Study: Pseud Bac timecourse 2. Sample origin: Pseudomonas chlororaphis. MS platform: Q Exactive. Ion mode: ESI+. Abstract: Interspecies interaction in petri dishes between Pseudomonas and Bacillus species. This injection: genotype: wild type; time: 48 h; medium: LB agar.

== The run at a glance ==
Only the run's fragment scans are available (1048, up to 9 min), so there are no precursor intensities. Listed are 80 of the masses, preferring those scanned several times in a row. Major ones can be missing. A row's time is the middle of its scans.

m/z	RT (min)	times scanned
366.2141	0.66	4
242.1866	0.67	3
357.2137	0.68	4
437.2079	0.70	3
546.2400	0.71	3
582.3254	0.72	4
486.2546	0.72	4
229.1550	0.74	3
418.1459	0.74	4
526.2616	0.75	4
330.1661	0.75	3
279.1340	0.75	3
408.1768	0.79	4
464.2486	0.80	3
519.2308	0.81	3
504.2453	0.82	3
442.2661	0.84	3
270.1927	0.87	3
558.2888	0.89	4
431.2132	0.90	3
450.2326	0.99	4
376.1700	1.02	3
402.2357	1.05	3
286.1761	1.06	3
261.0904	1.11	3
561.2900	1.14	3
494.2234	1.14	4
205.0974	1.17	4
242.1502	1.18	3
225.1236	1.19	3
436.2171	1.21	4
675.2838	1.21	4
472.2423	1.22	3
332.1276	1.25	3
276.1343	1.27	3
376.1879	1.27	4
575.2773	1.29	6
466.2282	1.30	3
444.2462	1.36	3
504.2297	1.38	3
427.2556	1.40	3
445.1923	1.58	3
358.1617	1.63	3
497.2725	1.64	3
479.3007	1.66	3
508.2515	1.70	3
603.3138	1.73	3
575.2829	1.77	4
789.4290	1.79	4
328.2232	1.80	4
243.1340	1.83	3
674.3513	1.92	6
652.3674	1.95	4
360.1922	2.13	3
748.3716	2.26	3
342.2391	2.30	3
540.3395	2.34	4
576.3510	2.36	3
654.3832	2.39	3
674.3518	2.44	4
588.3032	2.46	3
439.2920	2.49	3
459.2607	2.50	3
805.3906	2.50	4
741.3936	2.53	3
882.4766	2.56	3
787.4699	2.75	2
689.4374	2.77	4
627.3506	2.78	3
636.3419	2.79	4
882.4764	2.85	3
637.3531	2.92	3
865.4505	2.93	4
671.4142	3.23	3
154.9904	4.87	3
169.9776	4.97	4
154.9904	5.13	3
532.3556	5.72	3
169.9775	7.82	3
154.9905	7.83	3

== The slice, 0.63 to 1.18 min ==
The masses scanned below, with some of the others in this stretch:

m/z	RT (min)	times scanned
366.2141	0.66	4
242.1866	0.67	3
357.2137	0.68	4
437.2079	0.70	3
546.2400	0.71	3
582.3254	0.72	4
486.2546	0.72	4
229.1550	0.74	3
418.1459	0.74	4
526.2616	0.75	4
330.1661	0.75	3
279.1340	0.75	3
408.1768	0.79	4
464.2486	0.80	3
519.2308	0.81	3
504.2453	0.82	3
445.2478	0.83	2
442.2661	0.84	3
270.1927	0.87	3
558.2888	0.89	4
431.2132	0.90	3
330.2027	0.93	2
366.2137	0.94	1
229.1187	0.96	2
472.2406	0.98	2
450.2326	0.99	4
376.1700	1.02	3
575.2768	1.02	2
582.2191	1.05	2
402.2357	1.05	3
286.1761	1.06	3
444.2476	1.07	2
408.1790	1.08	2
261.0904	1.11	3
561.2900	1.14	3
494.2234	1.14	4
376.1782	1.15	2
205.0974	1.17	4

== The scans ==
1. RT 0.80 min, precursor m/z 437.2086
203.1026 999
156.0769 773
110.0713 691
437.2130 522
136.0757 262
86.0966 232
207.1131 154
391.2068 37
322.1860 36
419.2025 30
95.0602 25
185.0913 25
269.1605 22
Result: Fragments with one fitting formula: 156.0769 C6H10N3O2+, 136.0757 C8H10NO+, 110.0713 C5H8N3+, 86.0966 C5H12N+.

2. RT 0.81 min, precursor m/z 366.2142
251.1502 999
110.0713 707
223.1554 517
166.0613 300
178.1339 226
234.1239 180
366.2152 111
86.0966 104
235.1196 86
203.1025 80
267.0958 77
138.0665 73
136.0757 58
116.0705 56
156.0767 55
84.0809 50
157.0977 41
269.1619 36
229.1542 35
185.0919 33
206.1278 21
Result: [M+H]+ of C17H27N5O4; a weak lead is CC(C)CC(N)C(=O)NC(Cc1cnc[nH]1)C(=O)N1CCCC1C(=O)O or something close to it. Confidence 0.52.
Peak assignments:
366.2152 C17H28N5O4+ (precursor)
251.1502 C12H19N4O2+ loss of C5H9NO2
235.1196 C11H15N4O2+ loss of C6H13NO2
234.1239 C12H16N3O2+ loss of C5H12N2O2
223.1554 C11H19N4O+ loss of C6H9NO3
203.1025 C8H15N2O4+ loss of C9H13N3
178.1339 C10H16N3+ loss of C7H12N2O4
166.0613 C7H8N3O2+
157.0977 C7H13N2O2+
156.0767 C6H10N3O2+
138.0665 C6H8N3O+
136.0757 C8H10NO+
116.0705 C5H10NO2+
110.0713 C5H8N3+
86.0966 C5H12N+
84.0809 C5H10N+
Chance of each structure for C17H27N5O4 [M+H]+:
CC(C)CC(N)C(=O)NC(Cc1cnc[nH]1)C(=O)N1CCCC1C(=O)O 0.39
CCC(C)C(N)C(=O)NC(Cc1cnc[nH]1)C(=O)N1CCCC1C(=O)O 0.17
something else 0.44

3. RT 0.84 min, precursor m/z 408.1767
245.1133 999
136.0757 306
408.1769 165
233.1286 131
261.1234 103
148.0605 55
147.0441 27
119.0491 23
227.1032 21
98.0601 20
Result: Likely Tyr-Pro-Glu, NC(Cc1ccc(O)cc1)C(=O)N1CCCC1C(=O)NC(CCC(=O)O)C(=O)O or a close isomer (C19H25N3O7, [M+H]+). Confidence 0.77. Class: Polypeptides.
Peak assignments:
408.1769 C19H26N3O7+ (precursor)
261.1234 C14H17N2O3+ loss of C5H9NO4
245.1133 C10H17N2O5+ loss of C9H9NO2
233.1286 C13H17N2O2+ loss of C6H9NO5
148.0605 C5H10NO4+
136.0757 C8H10NO+

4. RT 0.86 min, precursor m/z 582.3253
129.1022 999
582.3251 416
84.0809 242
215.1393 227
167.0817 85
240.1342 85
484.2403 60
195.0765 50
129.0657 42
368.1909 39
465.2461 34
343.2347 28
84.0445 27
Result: Ion C26H44N7O8+, likely [M+H]+ of C26H43N7O8; structure open. Confidence 0.89. Class: Polypeptides.
Peak assignments:
582.3251 C26H44N7O8+ (precursor)
484.2403 C21H34N5O8+ loss of C5H10N2
240.1342 C11H18N3O3+
215.1393 C10H19N2O3+
195.0765 C9H11N2O3+
167.0817 C8H11N2O2+
129.1022 C6H13N2O+
129.0657 C5H9N2O2+
84.0809 C5H10N+
Chance of each structure for C26H43N7O8 [M+H]+:
CC(C)C(NC(=O)C1CCCN1C(=O)C(CCCCN)NC(=O)C(CCC(N)=O)NC(=O)C1CCC(=O)N1)C(=O)O (in silico) 0.19
something else 0.81

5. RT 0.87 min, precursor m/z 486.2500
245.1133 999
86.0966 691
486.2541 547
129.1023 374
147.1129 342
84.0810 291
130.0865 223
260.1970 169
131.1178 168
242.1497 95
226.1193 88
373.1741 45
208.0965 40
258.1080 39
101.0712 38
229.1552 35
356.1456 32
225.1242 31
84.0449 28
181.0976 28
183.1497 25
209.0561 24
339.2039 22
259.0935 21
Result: Fragments with one fitting formula: 147.1129 C6H15N2O2+, 131.1178 C6H15N2O+, 130.0865 C6H12NO2+, 129.1023 C6H13N2O+, 86.0966 C5H12N+, 84.0810 C5H10N+.

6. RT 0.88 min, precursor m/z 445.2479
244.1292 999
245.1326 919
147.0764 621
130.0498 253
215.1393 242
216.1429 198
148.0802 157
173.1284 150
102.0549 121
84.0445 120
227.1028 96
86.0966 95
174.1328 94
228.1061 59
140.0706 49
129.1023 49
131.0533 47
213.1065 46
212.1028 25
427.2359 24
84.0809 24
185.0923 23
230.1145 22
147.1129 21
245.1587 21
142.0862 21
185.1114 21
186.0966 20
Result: Fragments with one fitting formula: 147.0764 C5H11N2O3+, 130.0498 C5H8NO3+, 102.0549 C4H8NO2+, 86.0966 C5H12N+, 84.0445 C4H6NO+. Tentative formulas, best first: C20H37N4O5S+ 0.13.

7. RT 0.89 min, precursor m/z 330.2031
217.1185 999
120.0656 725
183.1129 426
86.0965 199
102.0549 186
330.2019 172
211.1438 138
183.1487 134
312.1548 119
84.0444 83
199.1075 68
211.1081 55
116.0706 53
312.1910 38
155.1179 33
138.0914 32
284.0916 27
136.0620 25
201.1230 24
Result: [M+H]+ of C15H27N3O5; a weak lead is Ile-Pro-Thr, CCC(C)C(N)C(=O)N1CCCC1C(=O)NC(C(=O)O)C(C)O or something close to it. Confidence 0.52.
Peak assignments:
330.2019 C15H28N3O5+ (precursor)
217.1185 C9H17N2O4+ loss of C6H11NO
211.1438 C11H19N2O2+ loss of C4H9NO3
211.1081 C10H15N2O3+ loss of C5H13NO2
199.1075 C9H15N2O3+ loss of C6H13NO2
183.1487 C10H19N2O+ loss of C5H9NO4
183.1129 C9H15N2O2+ loss of C6H13NO3
120.0656 C4H10NO3+
116.0706 C5H10NO2+
102.0549 C4H8NO2+
86.0965 C5H12N+
84.0444 C4H6NO+
Chance of each structure for C15H27N3O5 [M+H]+:
Ile-Pro-Thr, CCC(C)C(N)C(=O)N1CCCC1C(=O)NC(C(=O)O)C(C)O 0.23
Leu-Pro-Thr, CC(C)CC(N)C(=O)N1CCCC1C(=O)NC(C(=O)O)C(C)O 0.09
something else 0.68

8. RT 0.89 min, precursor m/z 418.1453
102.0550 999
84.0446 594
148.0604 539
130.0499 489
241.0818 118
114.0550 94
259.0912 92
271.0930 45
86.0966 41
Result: Ion C16H24N3O10+, likely [M+H]+ of C16H23N3O10; structure open. Confidence 0.80.
Peak assignments:
271.0930 C11H15N2O6+ loss of C5H9NO4
241.0818 C10H13N2O5+ loss of C6H11NO5
148.0604 C5H10NO4+
130.0499 C5H8NO3+
114.0550 C5H8NO2+
102.0550 C4H8NO2+
86.0966 C5H12N+
84.0446 C4H6NO+

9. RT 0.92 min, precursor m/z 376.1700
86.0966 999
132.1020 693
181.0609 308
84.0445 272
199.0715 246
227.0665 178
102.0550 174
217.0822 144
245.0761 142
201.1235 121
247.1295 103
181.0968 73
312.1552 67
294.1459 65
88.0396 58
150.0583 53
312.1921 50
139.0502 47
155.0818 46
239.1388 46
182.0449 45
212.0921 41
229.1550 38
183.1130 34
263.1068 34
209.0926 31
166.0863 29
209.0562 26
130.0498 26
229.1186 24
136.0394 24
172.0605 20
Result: [M+H]+ of C15H25N3O8; a weak lead is Glu-Asp-Ile, CCC(C)C(NC(=O)C(CC(=O)O)NC(=O)C(N)CCC(=O)O)C(=O)O or something close to it. Confidence 0.52. Class: Polypeptides.
Peak assignments:
312.1552 C14H22N3O5+ loss of CH2O2 + H2O
294.1459 C14H20N3O4+
247.1295 C10H19N2O5+ loss of C5H7NO3
245.0761 C9H13N2O6+ loss of C6H13NO2
239.1388 C12H19N2O3+ loss of C3H7NO5
227.0665 C9H11N2O5+ loss of C6H15NO3
217.0822 C8H13N2O5+ loss of C7H13NO3
212.0921 C10H14NO4+ loss of C5H12N2O4
201.1235 C9H17N2O3+ loss of C6H9NO5
199.0715 C8H11N2O4+ loss of C7H15NO4
182.0449 C8H8NO4+ loss of C7H18N2O4
181.0968 C9H13N2O2+ loss of C6H13NO6
181.0609 C8H9N2O3+ loss of C7H17NO5
155.0818 C7H11N2O2+
139.0502 C6H7N2O2+
132.1020 C6H14NO2+
102.0550 C4H8NO2+
88.0396 C3H6NO2+
86.0966 C5H12N+
84.0445 C4H6NO+
Chance of each structure for C15H25N3O8 [M+H]+:
Glu-Asp-Ile, CCC(C)C(NC(=O)C(CC(=O)O)NC(=O)C(N)CCC(=O)O)C(=O)O 0.28
Glu-Asp-Leu, CC(C)CC(NC(=O)C(CC(=O)O)NC(=O)C(N)CCC(=O)O)C(=O)O 0.05
something else 0.67

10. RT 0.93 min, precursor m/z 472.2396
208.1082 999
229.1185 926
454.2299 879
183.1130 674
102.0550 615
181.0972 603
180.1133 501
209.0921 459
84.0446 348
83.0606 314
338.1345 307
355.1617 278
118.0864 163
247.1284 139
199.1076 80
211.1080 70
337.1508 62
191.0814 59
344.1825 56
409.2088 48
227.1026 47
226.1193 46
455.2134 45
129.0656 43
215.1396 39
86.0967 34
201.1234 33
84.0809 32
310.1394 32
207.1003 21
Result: Ion C20H34N5O8+, likely [M+H]+ of C20H33N5O8; structure open. Confidence 0.72.
Peak assignments:
455.2134 C20H31N4O8+ loss of NH3
454.2299 C20H32N5O7+ loss of H2O
409.2088 C19H29N4O6+ loss of CH5NO2
355.1617 C15H23N4O6+ loss of C5H11NO2
344.1825 C15H26N3O6+ loss of C5H8N2O2
338.1345 C15H20N3O6+ loss of C5H14N2O2
337.1508 C15H21N4O5+ loss of C5H13NO3
247.1284 C10H19N2O5+
229.1185 C10H17N2O4+
227.1026 C10H15N2O4+
226.1193 C10H16N3O3+
211.1080 C10H15N2O3+
209.0921 C10H13N2O3+
208.1082 C10H14N3O2+
199.1076 C9H15N2O3+
191.0814 C10H11N2O2+
183.1130 C9H15N2O2+
181.0972 C9H13N2O2+
180.1133 C9H14N3O+
129.0656 C5H9N2O2+
118.0864 C5H12NO2+
102.0550 C4H8NO2+
84.0446 C4H6NO+
83.0606 C4H7N2+
Chance of each structure for C20H33N5O8 [M+H]+:
CC(C)C(NC(=O)C(CCC(=O)O)NC(=O)C1CCCN1C(=O)C(N)CCC(N)=O)C(=O)O (in silico) 0.13
CC(C)C(NC(=O)C(CCC(=O)O)NC(=O)C(CCC(N)=O)NC(=O)C1CCCN1)C(=O)O (in silico) 0.03
something else 0.84

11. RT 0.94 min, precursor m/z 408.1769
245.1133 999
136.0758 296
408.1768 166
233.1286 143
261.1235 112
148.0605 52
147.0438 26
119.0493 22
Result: Likely Tyr-Pro-Glu, NC(Cc1ccc(O)cc1)C(=O)N1CCCC1C(=O)NC(CCC(=O)O)C(=O)O or a close isomer (C19H25N3O7, [M+H]+). Confidence 0.77.
Peak assignments:
408.1768 C19H26N3O7+ (precursor)
261.1235 C14H17N2O3+ loss of C5H9NO4
245.1133 C10H17N2O5+ loss of C9H9NO2
233.1286 C13H17N2O2+ loss of C6H9NO5
148.0605 C5H10NO4+
136.0758 C8H10NO+

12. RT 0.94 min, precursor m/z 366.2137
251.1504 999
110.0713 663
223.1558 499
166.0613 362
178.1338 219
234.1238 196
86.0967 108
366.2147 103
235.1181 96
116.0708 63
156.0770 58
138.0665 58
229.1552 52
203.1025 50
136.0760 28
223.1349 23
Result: [M+H]+ of C17H27N5O4; a weak lead is CC(C)CC(N)C(=O)NC(Cc1cnc[nH]1)C(=O)N1CCCC1C(=O)O or something close to it. Confidence 0.53.
Peak assignments:
366.2147 C17H28N5O4+ (precursor)
251.1504 C12H19N4O2+ loss of C5H9NO2
235.1181 C11H15N4O2+ loss of C6H13NO2
234.1238 C12H16N3O2+ loss of C5H12N2O2
229.1552 C11H21N2O3+ loss of C6H7N3O
223.1558 C11H19N4O+ loss of C6H9NO3
203.1025 C8H15N2O4+ loss of C9H13N3
178.1338 C10H16N3+ loss of C7H12N2O4
166.0613 C7H8N3O2+
156.0770 C6H10N3O2+
138.0665 C6H8N3O+
116.0708 C5H10NO2+
110.0713 C5H8N3+
86.0967 C5H12N+
Chance of each structure for C17H27N5O4 [M+H]+:
CC(C)CC(N)C(=O)NC(Cc1cnc[nH]1)C(=O)N1CCCC1C(=O)O 0.39
CCC(C)C(N)C(=O)NC(Cc1cnc[nH]1)C(=O)N1CCCC1C(=O)O 0.17
something else 0.44

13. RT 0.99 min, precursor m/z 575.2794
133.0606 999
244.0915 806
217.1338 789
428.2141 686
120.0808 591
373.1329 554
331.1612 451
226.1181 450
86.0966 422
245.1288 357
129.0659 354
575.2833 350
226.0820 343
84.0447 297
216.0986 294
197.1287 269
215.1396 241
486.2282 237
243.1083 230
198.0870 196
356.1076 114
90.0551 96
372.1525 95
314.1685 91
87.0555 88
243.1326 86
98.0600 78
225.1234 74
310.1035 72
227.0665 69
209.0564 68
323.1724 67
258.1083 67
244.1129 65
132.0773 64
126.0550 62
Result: Fragments with one fitting formula: 129.0659 C5H9N2O2+, 126.0550 C6H8NO2+, 120.0808 C8H10N+, 98.0600 C5H8NO+, 90.0551 C3H8NO2+, 87.0555 C3H7N2O+, 86.0966 C5H12N+, 84.0447 C4H6NO+.

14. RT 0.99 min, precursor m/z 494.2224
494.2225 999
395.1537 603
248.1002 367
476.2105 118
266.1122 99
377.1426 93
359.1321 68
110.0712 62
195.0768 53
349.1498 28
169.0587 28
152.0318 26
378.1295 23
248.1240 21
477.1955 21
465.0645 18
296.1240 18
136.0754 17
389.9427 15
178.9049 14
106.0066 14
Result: Ion C20H33N5NaO8+, likely [M+Na]+ of C20H33N5O8; structure open. Confidence 0.81.
Peak assignments:
494.2225 C20H33N5NaO8+ (precursor)
476.2105 C20H31N5NaO7+ loss of H2O
395.1537 C15H24N4NaO7+ loss of C5H9NO
377.1426 C15H22N4NaO6+ loss of C5H11NO2
359.1321 C15H20N4NaO5+ loss of C5H13NO3
266.1122 C10H17N3NaO4+
195.0768 C9H11N2O3+
169.0587 C5H10N2NaO3+
152.0318 C5H7NNaO3+
110.0712 C5H8N3+

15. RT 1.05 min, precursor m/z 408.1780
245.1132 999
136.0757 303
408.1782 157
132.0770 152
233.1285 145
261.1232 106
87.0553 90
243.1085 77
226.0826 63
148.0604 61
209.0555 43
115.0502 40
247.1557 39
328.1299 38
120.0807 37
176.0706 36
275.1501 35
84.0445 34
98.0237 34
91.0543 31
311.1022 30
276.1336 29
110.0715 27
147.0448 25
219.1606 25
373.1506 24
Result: Tentative composition C19H26N3O7+. This scan alone may not settle the call. Confidence 0.55.
Peak assignments:
408.1782 C19H26N3O7+ (precursor)
261.1232 C14H17N2O3+ loss of C5H9NO4
245.1132 C10H17N2O5+ loss of C9H9NO2
233.1285 C13H17N2O2+ loss of C6H9NO5
226.0826 C9H12N3O4+ loss of C10H14O3
209.0555 C9H9N2O4+ loss of C10H17NO3
148.0604 C5H10NO4+
136.0757 C8H10NO+
132.0770 C4H10N3O2+
87.0553 C3H7N2O+
Chance of each structure for C19H25N3O7 [M+H]+:
Tyr-Pro-Glu, NC(Cc1ccc(O)cc1)C(=O)N1CCCC1C(=O)NC(CCC(=O)O)C(=O)O 0.34
something else 0.66

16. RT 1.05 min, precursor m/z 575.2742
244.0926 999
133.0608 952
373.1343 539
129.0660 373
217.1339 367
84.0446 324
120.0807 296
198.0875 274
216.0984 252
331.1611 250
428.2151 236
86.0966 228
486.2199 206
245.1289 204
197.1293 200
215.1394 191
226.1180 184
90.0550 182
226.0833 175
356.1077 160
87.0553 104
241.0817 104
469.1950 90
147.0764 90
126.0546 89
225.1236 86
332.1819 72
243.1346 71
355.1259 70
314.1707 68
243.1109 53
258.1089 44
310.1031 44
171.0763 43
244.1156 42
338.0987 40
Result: Fragments with one fitting formula: 147.0764 C5H11N2O3+, 129.0660 C5H9N2O2+, 120.0807 C8H10N+, 90.0550 C3H8NO2+, 87.0553 C3H7N2O+, 86.0966 C5H12N+, 84.0446 C4H6NO+.

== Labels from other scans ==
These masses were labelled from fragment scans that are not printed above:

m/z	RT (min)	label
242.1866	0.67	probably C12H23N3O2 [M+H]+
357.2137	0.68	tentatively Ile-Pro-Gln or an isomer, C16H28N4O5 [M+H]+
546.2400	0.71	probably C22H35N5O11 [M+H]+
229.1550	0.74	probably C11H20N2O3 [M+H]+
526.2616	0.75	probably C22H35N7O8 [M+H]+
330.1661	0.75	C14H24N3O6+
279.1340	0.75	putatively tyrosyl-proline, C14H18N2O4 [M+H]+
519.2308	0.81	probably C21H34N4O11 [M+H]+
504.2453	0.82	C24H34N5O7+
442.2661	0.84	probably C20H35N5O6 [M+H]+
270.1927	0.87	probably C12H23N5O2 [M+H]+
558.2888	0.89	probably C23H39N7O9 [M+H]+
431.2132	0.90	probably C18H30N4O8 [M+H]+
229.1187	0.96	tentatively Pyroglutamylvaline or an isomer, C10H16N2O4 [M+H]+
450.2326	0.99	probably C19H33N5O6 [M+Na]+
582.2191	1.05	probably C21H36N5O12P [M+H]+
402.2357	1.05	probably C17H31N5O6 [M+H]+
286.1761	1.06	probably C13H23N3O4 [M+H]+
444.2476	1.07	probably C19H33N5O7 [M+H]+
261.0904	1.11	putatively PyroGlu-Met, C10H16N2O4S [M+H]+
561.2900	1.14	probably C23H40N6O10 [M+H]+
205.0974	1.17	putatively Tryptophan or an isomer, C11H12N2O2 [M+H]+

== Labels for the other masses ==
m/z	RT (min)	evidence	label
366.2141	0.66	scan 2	tentatively CC(C)CC(N)C(=O)NC(Cc1cnc[nH]1)C(=O)N1CCCC1C(=O)O or an isomer, C17H27N5O4 [M+H]+
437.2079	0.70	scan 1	unlabelled
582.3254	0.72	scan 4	probably C26H43N7O8 [M+H]+
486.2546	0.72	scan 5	unlabelled
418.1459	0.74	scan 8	probably C16H23N3O10 [M+H]+
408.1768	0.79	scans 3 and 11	likely Tyr-Pro-Glu or an isomer, C19H25N3O7 [M+H]+
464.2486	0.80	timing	probably [M+Na]+ of the molecule that gives 442.2661 (C20H35N5O6)
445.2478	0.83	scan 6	unlabelled
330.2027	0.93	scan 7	tentatively Ile-Pro-Thr or an isomer, C15H27N3O5 [M+H]+
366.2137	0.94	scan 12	tentatively CC(C)CC(N)C(=O)NC(Cc1cnc[nH]1)C(=O)N1CCCC1C(=O)O or an isomer, C17H27N5O4 [M+H]+
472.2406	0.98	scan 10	probably C20H33N5O8 [M+H]+
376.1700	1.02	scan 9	tentatively Glu-Asp-Ile or an isomer, C15H25N3O8 [M+H]+
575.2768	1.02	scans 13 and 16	unlabelled
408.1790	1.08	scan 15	tentatively C19H26N3O7+
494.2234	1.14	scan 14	probably C20H33N5O8 [M+Na]+
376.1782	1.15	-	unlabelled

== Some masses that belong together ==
- At 0.84 min, 2 masses probably come from one molecule, C20H35N5O6: 442.2661 [M+H]+ and 464.2486 [M+Na]+.